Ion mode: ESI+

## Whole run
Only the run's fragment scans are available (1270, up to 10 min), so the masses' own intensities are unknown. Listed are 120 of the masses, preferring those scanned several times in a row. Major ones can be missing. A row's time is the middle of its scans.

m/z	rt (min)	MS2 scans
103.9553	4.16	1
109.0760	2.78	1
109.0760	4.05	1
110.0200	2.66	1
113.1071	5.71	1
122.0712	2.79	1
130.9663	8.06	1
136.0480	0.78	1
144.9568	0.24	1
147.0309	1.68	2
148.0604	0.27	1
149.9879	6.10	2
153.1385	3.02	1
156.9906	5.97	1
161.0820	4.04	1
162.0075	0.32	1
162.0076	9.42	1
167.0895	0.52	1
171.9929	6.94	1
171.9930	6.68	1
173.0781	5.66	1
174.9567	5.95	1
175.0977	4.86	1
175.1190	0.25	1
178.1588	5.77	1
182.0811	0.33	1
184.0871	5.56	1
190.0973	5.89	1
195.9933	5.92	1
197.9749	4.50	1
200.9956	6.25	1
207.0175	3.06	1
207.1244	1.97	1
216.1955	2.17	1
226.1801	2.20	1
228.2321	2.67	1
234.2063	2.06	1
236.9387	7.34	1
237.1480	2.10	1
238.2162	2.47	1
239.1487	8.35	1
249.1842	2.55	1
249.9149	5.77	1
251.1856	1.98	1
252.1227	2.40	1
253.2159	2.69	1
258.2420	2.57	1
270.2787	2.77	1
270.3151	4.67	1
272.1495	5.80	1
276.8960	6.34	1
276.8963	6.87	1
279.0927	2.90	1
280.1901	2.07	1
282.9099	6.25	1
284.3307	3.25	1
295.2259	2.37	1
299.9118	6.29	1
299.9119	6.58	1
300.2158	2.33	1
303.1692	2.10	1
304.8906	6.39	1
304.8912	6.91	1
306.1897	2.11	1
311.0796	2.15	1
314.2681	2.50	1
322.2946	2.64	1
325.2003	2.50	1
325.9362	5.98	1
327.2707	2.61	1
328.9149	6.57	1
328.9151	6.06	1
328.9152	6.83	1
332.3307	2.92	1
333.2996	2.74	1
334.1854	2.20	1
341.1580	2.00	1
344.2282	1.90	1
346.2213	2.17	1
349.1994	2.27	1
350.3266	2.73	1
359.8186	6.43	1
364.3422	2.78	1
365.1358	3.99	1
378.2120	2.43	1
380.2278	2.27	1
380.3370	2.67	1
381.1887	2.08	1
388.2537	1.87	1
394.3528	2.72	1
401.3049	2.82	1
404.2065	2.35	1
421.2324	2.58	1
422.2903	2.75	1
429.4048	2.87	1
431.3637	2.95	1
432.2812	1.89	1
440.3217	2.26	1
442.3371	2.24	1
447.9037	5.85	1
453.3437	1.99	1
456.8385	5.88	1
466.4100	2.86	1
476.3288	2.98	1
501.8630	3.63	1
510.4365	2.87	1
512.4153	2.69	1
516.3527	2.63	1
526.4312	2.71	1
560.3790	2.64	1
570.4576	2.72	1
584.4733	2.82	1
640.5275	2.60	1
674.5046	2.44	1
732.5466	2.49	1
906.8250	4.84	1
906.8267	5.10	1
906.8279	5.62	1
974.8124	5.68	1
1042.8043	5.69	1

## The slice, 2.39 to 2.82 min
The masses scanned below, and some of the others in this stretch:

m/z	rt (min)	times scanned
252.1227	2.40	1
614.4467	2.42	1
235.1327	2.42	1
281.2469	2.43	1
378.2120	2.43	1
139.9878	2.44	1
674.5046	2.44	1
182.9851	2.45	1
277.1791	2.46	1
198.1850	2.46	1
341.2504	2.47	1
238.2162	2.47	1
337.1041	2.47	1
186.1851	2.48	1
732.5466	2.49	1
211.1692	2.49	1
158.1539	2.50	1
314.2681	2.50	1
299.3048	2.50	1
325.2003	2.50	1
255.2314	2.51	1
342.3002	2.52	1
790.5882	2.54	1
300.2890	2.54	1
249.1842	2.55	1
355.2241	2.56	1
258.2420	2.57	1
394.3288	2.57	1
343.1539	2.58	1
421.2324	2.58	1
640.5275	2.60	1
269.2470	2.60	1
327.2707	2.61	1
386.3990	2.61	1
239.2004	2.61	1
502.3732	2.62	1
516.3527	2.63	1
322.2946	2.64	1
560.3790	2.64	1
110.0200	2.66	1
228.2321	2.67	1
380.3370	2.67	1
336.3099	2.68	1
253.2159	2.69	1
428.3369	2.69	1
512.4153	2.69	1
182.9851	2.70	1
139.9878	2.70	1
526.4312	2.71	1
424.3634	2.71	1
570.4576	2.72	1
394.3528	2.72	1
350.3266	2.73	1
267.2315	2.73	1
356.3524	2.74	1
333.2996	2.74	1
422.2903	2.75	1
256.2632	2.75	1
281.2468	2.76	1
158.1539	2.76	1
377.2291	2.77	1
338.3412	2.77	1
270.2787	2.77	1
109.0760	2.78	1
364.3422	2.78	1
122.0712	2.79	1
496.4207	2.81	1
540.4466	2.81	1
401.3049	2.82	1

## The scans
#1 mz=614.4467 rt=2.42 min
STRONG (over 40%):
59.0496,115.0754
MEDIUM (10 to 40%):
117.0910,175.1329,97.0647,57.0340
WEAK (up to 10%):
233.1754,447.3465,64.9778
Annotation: Likely formula C30H60O11 ([M+NH4]+, ion C30H64NO11+). Confidence 0.95. Class: Organooxygen compounds.
Candidates for C30H60O11 [M+NH4]+, with the chance of each: 0.16 CC(O)COC(C)COC(C)COC(C)COC(C)COC(C)COC(C)COC(C)COC(C)COCC1CO1 (in silico); 0.06 CC(CO)OCC(C)OCC(C)OCC(C)OCC(C)OCC(C)OCC(C)OCC(C)OCC(C)OCC1CO1 (in silico); 0.78 something else
Peaks: 57.0340: C3H5O+; 59.0496: C3H7O+; 97.0647: C6H9O+; 115.0754: C6H11O2+; 117.0910: C6H13O2+; 175.1329: C9H19O3+; 233.1754: C12H25O4+

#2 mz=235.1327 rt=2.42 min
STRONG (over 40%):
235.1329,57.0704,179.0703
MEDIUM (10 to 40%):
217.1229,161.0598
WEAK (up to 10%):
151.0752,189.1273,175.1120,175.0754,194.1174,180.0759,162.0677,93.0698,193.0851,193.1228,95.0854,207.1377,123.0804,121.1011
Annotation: Ion formula C14H19O3+; adduct and structure open. Confidence 1.00.
Peaks: 57.0704: C4H9+ (loss of C10H10O3); 93.0698: C7H9+ (loss of C7H10O3); 151.0752: C9H11O2+ (loss of C5H8O); 161.0598: C10H9O2+ (loss of C4H10O); 175.0754: C11H11O2+ (loss of C3H8O); 175.1120: C12H15O+ (loss of C2H4O2); 179.0703: C10H11O3+ (loss of C4H8); 189.1273: C13H17O+ (loss of CH2O2); 193.0851: C11H13O3+ (loss of C3H6); 193.1228: C12H17O2+ (loss of C2H2O); 217.1229: C14H17O2+ (loss of H2O); 235.1329: precursor

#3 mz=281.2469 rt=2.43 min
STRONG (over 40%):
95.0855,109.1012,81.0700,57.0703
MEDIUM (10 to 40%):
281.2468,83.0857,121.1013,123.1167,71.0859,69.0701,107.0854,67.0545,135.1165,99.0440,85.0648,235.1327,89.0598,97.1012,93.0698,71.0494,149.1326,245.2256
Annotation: Ion formula C18H33O2+; adduct and structure open. Confidence 1.00.
Peaks: 57.0703: C4H9+; 67.0545: C5H7+; 69.0701: C5H9+; 71.0494: C4H7O+; 71.0859: C5H11+; 81.0700: C6H9+; 83.0857: C6H11+ (loss of C12H22O2); 85.0648: C5H9O+ (loss of C13H24O); 93.0698: C7H9+ (loss of C11H24O2); 95.0855: C7H11+ (loss of C11H22O2); 97.1012: C7H13+ (loss of C11H20O2); 99.0440: C5H7O2+ (loss of C13H26); 107.0854: C8H11+ (loss of C10H22O2); 109.1012: C8H13+ (loss of C10H20O2); 121.1013: C9H13+ (loss of C9H20O2); 123.1167: C9H15+ (loss of C9H18O2); 135.1165: C10H15+ (loss of C8H18O2); 149.1326: C11H17+ (loss of C7H16O2); 245.2256: C18H29+ (loss of 2 H2O); 281.2468: precursor

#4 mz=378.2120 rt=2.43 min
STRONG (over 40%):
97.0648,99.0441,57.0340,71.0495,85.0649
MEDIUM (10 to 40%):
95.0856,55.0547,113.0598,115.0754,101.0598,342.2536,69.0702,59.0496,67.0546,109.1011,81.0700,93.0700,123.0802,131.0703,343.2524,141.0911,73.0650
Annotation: Ion formula C17H32NO8+; adduct and structure open. Confidence 0.91.
Candidates for C17H28O8 [M+NH4]+, with the chance of each: 0.23 C(OCC(COCC1CO1)(COCC1CO1)COCC1CO1)C1CO1; 0.77 something else
Peaks: 55.0547: C4H7+; 57.0340: C3H5O+; 59.0496: C3H7O+; 67.0546: C5H7+; 69.0702: C5H9+; 71.0495: C4H7O+; 73.0650: C4H9O+; 81.0700: C6H9+; 85.0649: C5H9O+; 93.0700: C7H9+; 95.0856: C7H11+; 97.0648: C6H9O+; 99.0441: C5H7O2+; 101.0598: C5H9O2+; 109.1011: C8H13+; 113.0598: C6H9O2+; 115.0754: C6H11O2+; 123.0802: C8H11O+; 131.0703: C6H11O3+; 141.0911: C8H13O2+

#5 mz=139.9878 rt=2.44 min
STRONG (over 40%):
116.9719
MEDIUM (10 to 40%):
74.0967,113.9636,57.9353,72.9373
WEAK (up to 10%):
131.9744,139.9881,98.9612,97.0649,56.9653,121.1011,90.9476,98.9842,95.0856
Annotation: Reads as inorganic or metal-containing ion. Confidence 0.80.

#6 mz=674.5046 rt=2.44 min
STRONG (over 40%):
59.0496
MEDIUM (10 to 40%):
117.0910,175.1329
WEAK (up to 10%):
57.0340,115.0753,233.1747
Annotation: PPG (11), CC(O)COC(C)COC(C)COC(C)COC(C)COC(C)COC(C)COC(C)COC(C)COC(C)COC(C)CO or a close isomer (C33H68O12, [M+NH4]+). Confidence 0.98. Class: Organooxygen compounds.
Candidates for C33H68O12 [M+NH4]+, with the chance of each: 0.47 PPG (11), CC(O)COC(C)COC(C)COC(C)COC(C)COC(C)COC(C)COC(C)COC(C)COC(C)COC(C)CO; 0.53 something else
Peaks: 57.0340: C3H5O+; 59.0496: C3H7O+; 115.0753: C6H11O2+; 117.0910: C6H13O2+; 175.1329: C9H19O3+; 233.1747: C12H25O4+

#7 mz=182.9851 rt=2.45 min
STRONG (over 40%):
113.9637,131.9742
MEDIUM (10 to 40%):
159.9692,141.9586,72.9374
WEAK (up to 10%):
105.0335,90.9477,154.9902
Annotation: Reads as inorganic or metal-containing ion. Confidence 0.80.

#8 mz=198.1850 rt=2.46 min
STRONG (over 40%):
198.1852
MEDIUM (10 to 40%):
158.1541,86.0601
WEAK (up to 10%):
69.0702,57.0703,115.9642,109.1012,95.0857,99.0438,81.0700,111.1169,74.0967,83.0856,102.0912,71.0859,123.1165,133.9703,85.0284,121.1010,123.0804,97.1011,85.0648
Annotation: Likely formula C12H23NO ([M+H]+, ion C12H24NO+). Confidence 0.82.
Peaks: 57.0703: C4H9+ (loss of C8H15NO); 69.0702: C5H9+ (loss of C7H15NO); 71.0859: C5H11+ (loss of C7H13NO); 74.0967: C4H12N+ (loss of C8H12O); 81.0700: C6H9+ (loss of C6H15NO); 83.0856: C6H11+ (loss of C6H13NO); 85.0648: C5H9O+ (loss of C7H15N); 86.0601: C4H8NO+ (loss of C8H16); 95.0857: C7H11+ (loss of C5H13NO); 97.1011: C7H13+ (loss of C5H11NO); 102.0912: C5H12NO+ (loss of C7H12); 109.1012: C8H13+ (loss of C4H11NO); 111.1169: C8H15+ (loss of C4H9NO); 121.1010: C9H13+; 123.1165: C9H15+ (loss of C3H9NO); 158.1541: C9H20NO+ (loss of C3H4); 198.1852: precursor

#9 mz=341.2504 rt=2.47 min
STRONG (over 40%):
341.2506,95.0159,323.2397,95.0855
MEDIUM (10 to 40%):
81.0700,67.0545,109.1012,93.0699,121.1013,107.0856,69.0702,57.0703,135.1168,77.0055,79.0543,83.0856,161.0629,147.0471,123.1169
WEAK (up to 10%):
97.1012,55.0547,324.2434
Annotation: The ion is best explained as C20H37O2S+.
Peaks: 55.0547: C4H7+; 57.0703: C4H9+; 67.0545: C5H7+; 69.0702: C5H9+; 77.0055: C2H5OS+; 79.0543: C6H7+; 81.0700: C6H9+; 83.0856: C6H11+; 93.0699: C7H9+; 95.0159: C2H7O2S+; 95.0855: C7H11+; 97.1012: C7H13+; 107.0856: C8H11+; 109.1012: C8H13+; 121.1013: C9H13+; 123.1169: C9H15+; 135.1168: C10H15+; 147.0471: C6H11O2S+ (loss of C14H26); 161.0629: C7H13O2S+ (loss of C13H24); 323.2397: C20H35OS+ (loss of H2O); 341.2506: precursor

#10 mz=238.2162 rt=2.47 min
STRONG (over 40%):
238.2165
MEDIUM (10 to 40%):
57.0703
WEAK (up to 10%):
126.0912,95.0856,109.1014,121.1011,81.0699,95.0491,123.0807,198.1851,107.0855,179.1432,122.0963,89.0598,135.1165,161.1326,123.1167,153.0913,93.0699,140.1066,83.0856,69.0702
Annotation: Ion formula C15H28NO+; adduct and structure open. Confidence 1.00.
Peaks: 57.0703: C4H9+ (loss of C11H19NO); 69.0702: C5H9+ (loss of C10H19NO); 81.0699: C6H9+ (loss of C9H19NO); 83.0856: C6H11+ (loss of C9H17NO); 93.0699: C7H9+ (loss of C8H19NO); 95.0491: C6H7O+ (loss of C9H21N); 95.0856: C7H11+ (loss of C8H17NO); 107.0855: C8H11+ (loss of C7H17NO); 109.1014: C8H13+ (loss of C7H15NO); 121.1011: C9H13+ (loss of C6H15NO); 123.0807: C8H11O+ (loss of C7H17N); 123.1167: C9H15+ (loss of C6H13NO); 135.1165: C10H15+ (loss of C5H13NO); 161.1326: C12H17+; 179.1432: C12H19O+ (loss of C3H9N); 198.1851: C12H24NO+ (loss of C3H4); 238.2165: precursor

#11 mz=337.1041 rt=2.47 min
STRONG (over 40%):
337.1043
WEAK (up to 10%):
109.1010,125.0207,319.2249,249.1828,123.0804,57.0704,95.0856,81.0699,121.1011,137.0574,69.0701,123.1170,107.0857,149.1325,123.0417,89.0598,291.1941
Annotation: Likely formula C18H18O5 ([M+Na]+, ion C18H18NaO5+). Confidence 0.80.
Peaks: 57.0704: C4H9+; 69.0701: C5H9+; 81.0699: C6H9+; 95.0856: C7H11+; 107.0857: C8H11+; 109.1010: C8H13+; 121.1011: C9H13+; 123.0417: C5H8NaO2+; 123.0804: C8H11O+; 125.0207: C4H6NaO3+; 137.0574: C6H10NaO2+; 337.1043: precursor

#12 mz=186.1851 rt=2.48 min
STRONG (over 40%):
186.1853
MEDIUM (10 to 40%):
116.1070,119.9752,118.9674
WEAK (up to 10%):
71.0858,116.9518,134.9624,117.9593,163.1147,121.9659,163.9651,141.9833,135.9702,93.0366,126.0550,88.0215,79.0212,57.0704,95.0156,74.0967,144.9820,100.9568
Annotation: Likely formula C11H23NO ([M+H]+, ion C11H24NO+).

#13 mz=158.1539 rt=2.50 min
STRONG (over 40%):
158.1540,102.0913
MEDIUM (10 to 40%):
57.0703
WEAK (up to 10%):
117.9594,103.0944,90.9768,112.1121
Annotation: Likely formula C9H19NO ([M+H]+, ion C9H20NO+). Confidence 0.98.
Peaks: 57.0703: C4H9+ (loss of C5H11NO); 102.0913: C5H12NO+ (loss of C4H8); 158.1540: precursor

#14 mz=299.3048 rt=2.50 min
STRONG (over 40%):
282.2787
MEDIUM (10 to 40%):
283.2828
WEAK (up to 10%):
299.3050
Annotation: Tentatively N-(2-aminoethyl)hexadecanamide, CCCCCCCCCCCCCCCC(=O)NCCN or a related isomer (C18H38N2O, [M+H]+). Confidence 0.59.
Peaks: 282.2787: C18H36NO+ (loss of NH3); 299.3050: precursor

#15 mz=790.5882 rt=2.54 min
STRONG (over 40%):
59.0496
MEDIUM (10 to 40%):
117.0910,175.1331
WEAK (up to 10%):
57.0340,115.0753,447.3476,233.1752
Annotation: Likely formula C39H80O14 ([M+NH4]+, ion C39H84NO14+). Confidence 0.98. Class: Organooxygen compounds.
Candidates for C39H80O14 [M+NH4]+, with the chance of each: 0.54 CC(O)COC(C)COC(C)COC(C)COC(C)COC(C)COC(C)COC(C)COC(C)COC(C)COC(C)COC(C)COC(C)CO; 0.46 something else
Peaks: 57.0340: C3H5O+; 59.0496: C3H7O+; 115.0753: C6H11O2+; 117.0910: C6H13O2+; 175.1331: C9H19O3+

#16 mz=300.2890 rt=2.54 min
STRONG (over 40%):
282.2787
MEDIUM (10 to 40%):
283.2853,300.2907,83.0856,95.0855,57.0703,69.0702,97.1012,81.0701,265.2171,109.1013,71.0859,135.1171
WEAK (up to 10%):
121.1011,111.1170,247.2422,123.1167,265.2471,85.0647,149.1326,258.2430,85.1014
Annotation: Ion formula C18H38NO2+; adduct and structure open. Confidence 1.00.
Peaks: 57.0703: C4H9+; 69.0702: C5H9+; 71.0859: C5H11+; 81.0701: C6H9+; 83.0856: C6H11+; 85.0647: C5H9O+; 85.1014: C6H13+; 95.0855: C7H11+; 97.1012: C7H13+; 109.1013: C8H13+; 111.1170: C8H15+ (loss of C10H23NO2); 121.1011: C9H13+; 123.1167: C9H15+; 135.1171: C10H15+; 149.1326: C11H17+; 247.2422: C18H31+ (loss of 2 H2O + NH3); 258.2430: C15H32NO2+ (loss of C3H6); 282.2787: C18H36NO+ (loss of H2O); 300.2907: precursor

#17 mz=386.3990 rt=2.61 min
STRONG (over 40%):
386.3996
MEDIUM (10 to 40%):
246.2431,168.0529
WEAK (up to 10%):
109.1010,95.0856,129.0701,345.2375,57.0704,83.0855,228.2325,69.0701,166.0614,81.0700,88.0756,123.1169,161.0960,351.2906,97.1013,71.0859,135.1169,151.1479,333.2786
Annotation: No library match. No confident formula. Low-mass fragments fit 151.1479 C11H19+, 135.1169 C10H15+, 129.0701 C10H9+, 123.1169 C9H15+, 109.1010 C8H13+, 97.1013 C7H13+, 95.0856 C7H11+, 88.0756 C4H10NO+, 83.0855 C6H11+, 81.0700 C6H9+, 71.0859 C5H11+, 69.0701 C5H9+, 57.0704 C4H9+.

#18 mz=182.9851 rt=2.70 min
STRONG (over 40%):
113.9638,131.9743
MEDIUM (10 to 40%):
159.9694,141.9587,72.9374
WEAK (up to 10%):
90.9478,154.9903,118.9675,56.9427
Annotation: Reads as inorganic or metal-containing ion. Confidence 0.80.

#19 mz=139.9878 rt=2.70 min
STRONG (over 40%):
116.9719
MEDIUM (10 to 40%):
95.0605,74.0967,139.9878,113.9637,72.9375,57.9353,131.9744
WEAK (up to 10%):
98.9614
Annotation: Reads as inorganic or metal-containing ion. Confidence 0.80.

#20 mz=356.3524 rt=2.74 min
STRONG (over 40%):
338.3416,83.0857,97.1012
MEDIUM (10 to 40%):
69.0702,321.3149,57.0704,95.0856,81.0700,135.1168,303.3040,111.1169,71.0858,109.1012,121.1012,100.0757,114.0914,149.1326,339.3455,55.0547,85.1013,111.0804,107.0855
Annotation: Likely formula C22H45NO2 ([M+H]+, ion C22H46NO2+). Confidence 0.93.
Peaks: 55.0547: C4H7+; 57.0704: C4H9+; 69.0702: C5H9+; 71.0858: C5H11+; 81.0700: C6H9+; 83.0857: C6H11+; 85.1013: C6H13+; 95.0856: C7H11+; 97.1012: C7H13+; 100.0757: C5H10NO+; 107.0855: C8H11+; 109.1012: C8H13+; 111.0804: C7H11O+; 111.1169: C8H15+; 114.0914: C6H12NO+; 121.1012: C9H13+; 135.1168: C10H15+; 149.1326: C11H17+; 303.3040: C22H39+ (loss of 2 H2O + NH3); 321.3149: C22H41O+ (loss of H2O + NH3); 338.3416: C22H44NO+ (loss of H2O)

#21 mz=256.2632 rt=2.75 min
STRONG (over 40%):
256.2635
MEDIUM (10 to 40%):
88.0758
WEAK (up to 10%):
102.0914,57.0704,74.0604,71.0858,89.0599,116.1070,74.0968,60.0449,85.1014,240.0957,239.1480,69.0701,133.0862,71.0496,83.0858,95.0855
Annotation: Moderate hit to Palmitamide, CCCCCCCCCCCCCCCC(N)=O; C16H33NO as [M+H]+. The formula is firmer than the structure. Chain isomers are possible.
Peaks: 57.0704: C4H9+ (loss of C12H25NO); 69.0701: C5H9+ (loss of C11H25NO); 71.0496: C4H7O+ (loss of C12H27N); 71.0858: C5H11+ (loss of C11H23NO); 74.0604: C3H8NO+ (loss of C13H26); 83.0858: C6H11+ (loss of C10H23NO); 85.1014: C6H13+ (loss of C10H21NO); 88.0758: C4H10NO+ (loss of C12H24); 95.0855: C7H11+; 102.0914: C5H12NO+ (loss of C11H22); 116.1070: C6H14NO+ (loss of C10H20); 256.2635: precursor

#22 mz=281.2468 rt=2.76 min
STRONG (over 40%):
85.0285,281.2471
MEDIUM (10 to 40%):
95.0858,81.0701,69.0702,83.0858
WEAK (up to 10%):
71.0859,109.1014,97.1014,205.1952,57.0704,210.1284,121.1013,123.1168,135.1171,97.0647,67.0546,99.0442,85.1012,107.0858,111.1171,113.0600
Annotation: Ion formula C18H33O2+; adduct and structure open. Confidence 0.99.
Peaks: 57.0704: C4H9+; 69.0702: C5H9+; 71.0859: C5H11+; 81.0701: C6H9+; 83.0858: C6H11+ (loss of C12H22O2); 85.0285: C4H5O2+ (loss of C14H28); 95.0858: C7H11+ (loss of C11H22O2); 97.1014: C7H13+ (loss of C11H20O2); 109.1014: C8H13+ (loss of C10H20O2); 121.1013: C9H13+ (loss of C9H20O2); 123.1168: C9H15+ (loss of C9H18O2); 135.1171: C10H15+ (loss of C8H18O2); 205.1952: C15H25+ (loss of C3H8O2); 281.2471: precursor

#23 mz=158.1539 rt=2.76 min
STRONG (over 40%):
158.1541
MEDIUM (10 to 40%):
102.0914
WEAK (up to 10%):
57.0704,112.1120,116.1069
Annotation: Ion formula C9H20NO+; adduct and structure open. Confidence 1.00.
Peaks: 57.0704: C4H9+ (loss of C5H11NO); 102.0914: C5H12NO+ (loss of C4H8); 112.1120: C7H14N+ (loss of C2H6O); 158.1541: precursor

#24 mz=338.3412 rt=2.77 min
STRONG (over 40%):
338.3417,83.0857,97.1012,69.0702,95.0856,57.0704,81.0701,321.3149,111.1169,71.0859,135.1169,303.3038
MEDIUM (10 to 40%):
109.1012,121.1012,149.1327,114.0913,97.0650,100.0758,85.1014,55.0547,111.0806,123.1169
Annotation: Comes out with scan 20, and together they fit one molecule, C22H45NO2, as [M+H]+ there and [M+H-H2O]+ here. The ion is then C22H44NO+.
Peaks: 55.0547: C4H7+; 57.0704: C4H9+; 69.0702: C5H9+; 71.0859: C5H11+; 81.0701: C6H9+; 83.0857: C6H11+; 85.1014: C6H13+; 95.0856: C7H11+; 97.0650: C6H9O+; 97.1012: C7H13+; 100.0758: C5H10NO+; 109.1012: C8H13+; 111.0806: C7H11O+; 111.1169: C8H15+; 114.0913: C6H12NO+; 121.1012: C9H13+; 123.1169: C9H15+; 135.1169: C10H15+; 149.1327: C11H17+; 303.3038: C22H39+ (loss of H2O + NH3); 321.3149: C22H41O+ (loss of NH3); 338.3417: precursor

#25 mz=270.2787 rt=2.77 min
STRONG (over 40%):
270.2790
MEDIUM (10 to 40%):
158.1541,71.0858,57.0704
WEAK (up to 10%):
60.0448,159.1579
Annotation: Likely formula C17H35NO ([M+H]+, ion C17H36NO+). Confidence 0.97.
Candidates for C17H35NO [M+H]+, with the chance of each: 0.15 N,N-bis(2-ethylhexyl)formamide, CCCCC(CC)CN(C=O)CC(CC)CCCC; 0.06 N,N-dioctylformamide, CCCCCCCCN(C=O)CCCCCCCC; 0.04 N-octylnonanamide, CCCCCCCCNC(=O)CCCCCCCC; 0.75 something else
Peaks: 57.0704: C4H9+; 60.0448: C2H6NO+; 71.0858: C5H11+ (loss of C12H25NO); 158.1541: C9H20NO+ (loss of C8H16); 270.2790: precursor

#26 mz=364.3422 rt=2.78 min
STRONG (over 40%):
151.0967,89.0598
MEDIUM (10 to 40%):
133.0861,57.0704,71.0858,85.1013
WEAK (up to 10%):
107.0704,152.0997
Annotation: Likely formula C20H42O4 ([M+NH4]+, ion C20H46NO4+). Confidence 0.96. Class: Organooxygen compounds.
Candidates for C20H42O4 [M+NH4]+, with the chance of each: 0.56 2-[2-(2-tetradecoxyethoxy)ethoxy]ethanol, CCCCCCCCCCCCCCOCCOCCOCCO; 0.44 something else
Peaks: 57.0704: C4H9+; 71.0858: C5H11+; 85.1013: C6H13+; 107.0704: C4H11O3+; 151.0967: C6H15O4+

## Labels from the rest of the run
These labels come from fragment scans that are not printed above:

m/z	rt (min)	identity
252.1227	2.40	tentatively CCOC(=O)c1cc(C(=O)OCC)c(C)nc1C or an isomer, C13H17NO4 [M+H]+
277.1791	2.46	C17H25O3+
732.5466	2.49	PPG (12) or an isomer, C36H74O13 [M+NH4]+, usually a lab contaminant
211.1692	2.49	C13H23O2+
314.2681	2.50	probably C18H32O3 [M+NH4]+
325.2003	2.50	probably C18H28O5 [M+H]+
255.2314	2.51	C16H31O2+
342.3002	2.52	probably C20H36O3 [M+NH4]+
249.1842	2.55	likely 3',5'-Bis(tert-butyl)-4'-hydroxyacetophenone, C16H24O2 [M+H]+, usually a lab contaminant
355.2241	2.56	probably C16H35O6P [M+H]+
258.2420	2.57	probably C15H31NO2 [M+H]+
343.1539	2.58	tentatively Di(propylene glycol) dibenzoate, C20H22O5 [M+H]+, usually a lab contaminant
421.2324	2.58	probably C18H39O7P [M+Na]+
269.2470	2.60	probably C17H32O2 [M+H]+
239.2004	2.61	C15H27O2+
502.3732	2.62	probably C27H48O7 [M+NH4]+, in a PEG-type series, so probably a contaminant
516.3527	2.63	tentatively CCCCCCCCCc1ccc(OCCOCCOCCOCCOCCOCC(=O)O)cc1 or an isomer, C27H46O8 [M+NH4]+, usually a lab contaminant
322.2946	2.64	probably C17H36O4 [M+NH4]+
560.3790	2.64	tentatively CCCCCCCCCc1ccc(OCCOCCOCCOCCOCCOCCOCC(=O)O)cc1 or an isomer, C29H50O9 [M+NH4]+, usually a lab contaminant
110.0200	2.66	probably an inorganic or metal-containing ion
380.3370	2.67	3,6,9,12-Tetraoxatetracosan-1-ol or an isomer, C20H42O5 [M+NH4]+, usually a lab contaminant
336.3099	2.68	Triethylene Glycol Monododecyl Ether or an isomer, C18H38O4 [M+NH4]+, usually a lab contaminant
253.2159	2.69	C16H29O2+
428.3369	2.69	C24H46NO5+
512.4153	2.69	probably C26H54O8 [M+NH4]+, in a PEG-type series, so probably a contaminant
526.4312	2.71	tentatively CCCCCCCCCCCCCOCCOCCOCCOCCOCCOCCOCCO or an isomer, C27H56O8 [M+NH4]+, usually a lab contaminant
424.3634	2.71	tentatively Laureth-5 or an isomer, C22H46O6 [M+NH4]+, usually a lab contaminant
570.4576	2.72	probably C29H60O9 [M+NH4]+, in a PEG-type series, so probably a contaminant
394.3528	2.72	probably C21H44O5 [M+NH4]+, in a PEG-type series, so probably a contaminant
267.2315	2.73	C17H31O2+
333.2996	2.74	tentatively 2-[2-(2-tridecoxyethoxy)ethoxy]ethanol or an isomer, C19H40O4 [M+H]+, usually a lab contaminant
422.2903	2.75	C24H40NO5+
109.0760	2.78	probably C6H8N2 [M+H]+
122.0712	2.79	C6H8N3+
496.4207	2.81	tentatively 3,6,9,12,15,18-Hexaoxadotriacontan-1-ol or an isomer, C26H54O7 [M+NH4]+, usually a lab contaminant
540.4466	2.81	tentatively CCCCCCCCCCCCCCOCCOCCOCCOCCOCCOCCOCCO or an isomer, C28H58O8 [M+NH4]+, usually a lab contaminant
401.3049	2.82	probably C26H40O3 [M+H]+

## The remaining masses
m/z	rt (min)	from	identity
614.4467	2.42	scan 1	probably C30H60O11 [M+NH4]+
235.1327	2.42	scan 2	C14H19O3+
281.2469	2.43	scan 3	C18H33O2+
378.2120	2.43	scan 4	C17H32NO8+
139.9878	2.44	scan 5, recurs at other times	probably an inorganic or metal-containing ion (perhaps background, or a peak's tail)
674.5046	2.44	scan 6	PPG (11) or an isomer, C33H68O12 [M+NH4]+, usually a lab contaminant
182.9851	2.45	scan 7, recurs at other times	probably an inorganic or metal-containing ion (perhaps background, or a peak's tail)
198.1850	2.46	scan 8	probably C12H23NO [M+H]+
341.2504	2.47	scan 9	C20H37O2S+
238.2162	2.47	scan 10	C15H28NO+
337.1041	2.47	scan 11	probably C18H18O5 [M+Na]+
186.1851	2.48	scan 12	probably C11H23NO [M+H]+
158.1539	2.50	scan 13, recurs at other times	probably C9H19NO [M+H]+ (perhaps background, or a peak's tail)
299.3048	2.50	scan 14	tentatively N-(2-aminoethyl)hexadecanamide or an isomer, C18H38N2O [M+H]+, usually a lab contaminant
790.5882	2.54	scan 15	probably C39H80O14 [M+NH4]+
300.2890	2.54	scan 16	C18H38NO2+
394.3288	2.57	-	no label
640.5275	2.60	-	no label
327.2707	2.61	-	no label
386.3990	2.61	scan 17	no label
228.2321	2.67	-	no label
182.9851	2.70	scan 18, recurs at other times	probably an inorganic or metal-containing ion (perhaps background, or a peak's tail)
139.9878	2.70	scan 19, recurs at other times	probably an inorganic or metal-containing ion (perhaps background, or a peak's tail)
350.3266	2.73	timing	probably [M+NH4]+ of the molecule that gives 333.2996 (tentatively 2-[2-(2-tridecoxyethoxy)ethoxy]ethanol or an isomer), usually a lab contaminant
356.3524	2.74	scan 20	probably C22H45NO2 [M+H]+
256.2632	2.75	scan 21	tentatively Palmitamide or an isomer, C16H33NO [M+H]+, usually a lab contaminant
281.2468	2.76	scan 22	C18H33O2+
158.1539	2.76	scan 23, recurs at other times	C9H20NO+ (perhaps background, or a peak's tail)
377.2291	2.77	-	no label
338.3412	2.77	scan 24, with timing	probably [M+H-H2O]+ of the molecule that gives 356.3524 (C22H45NO2)
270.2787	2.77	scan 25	probably C17H35NO [M+H]+
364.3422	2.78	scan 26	probably C20H42O4 [M+NH4]+, in a PEG-type series, so probably a contaminant

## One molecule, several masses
- At 2.74 min, 2 masses probably come from one molecule, C22H45NO2: 356.3524 [M+H]+ and 338.3412 [M+H-H2O]+.
- At 2.74 min, 2 masses probably come from one molecule, tentatively 2-[2-(2-tridecoxyethoxy)ethoxy]ethanol or an isomer (C19H40O4), usually a lab contaminant: 333.2996 [M+H]+ and 350.3266 [M+NH4]+.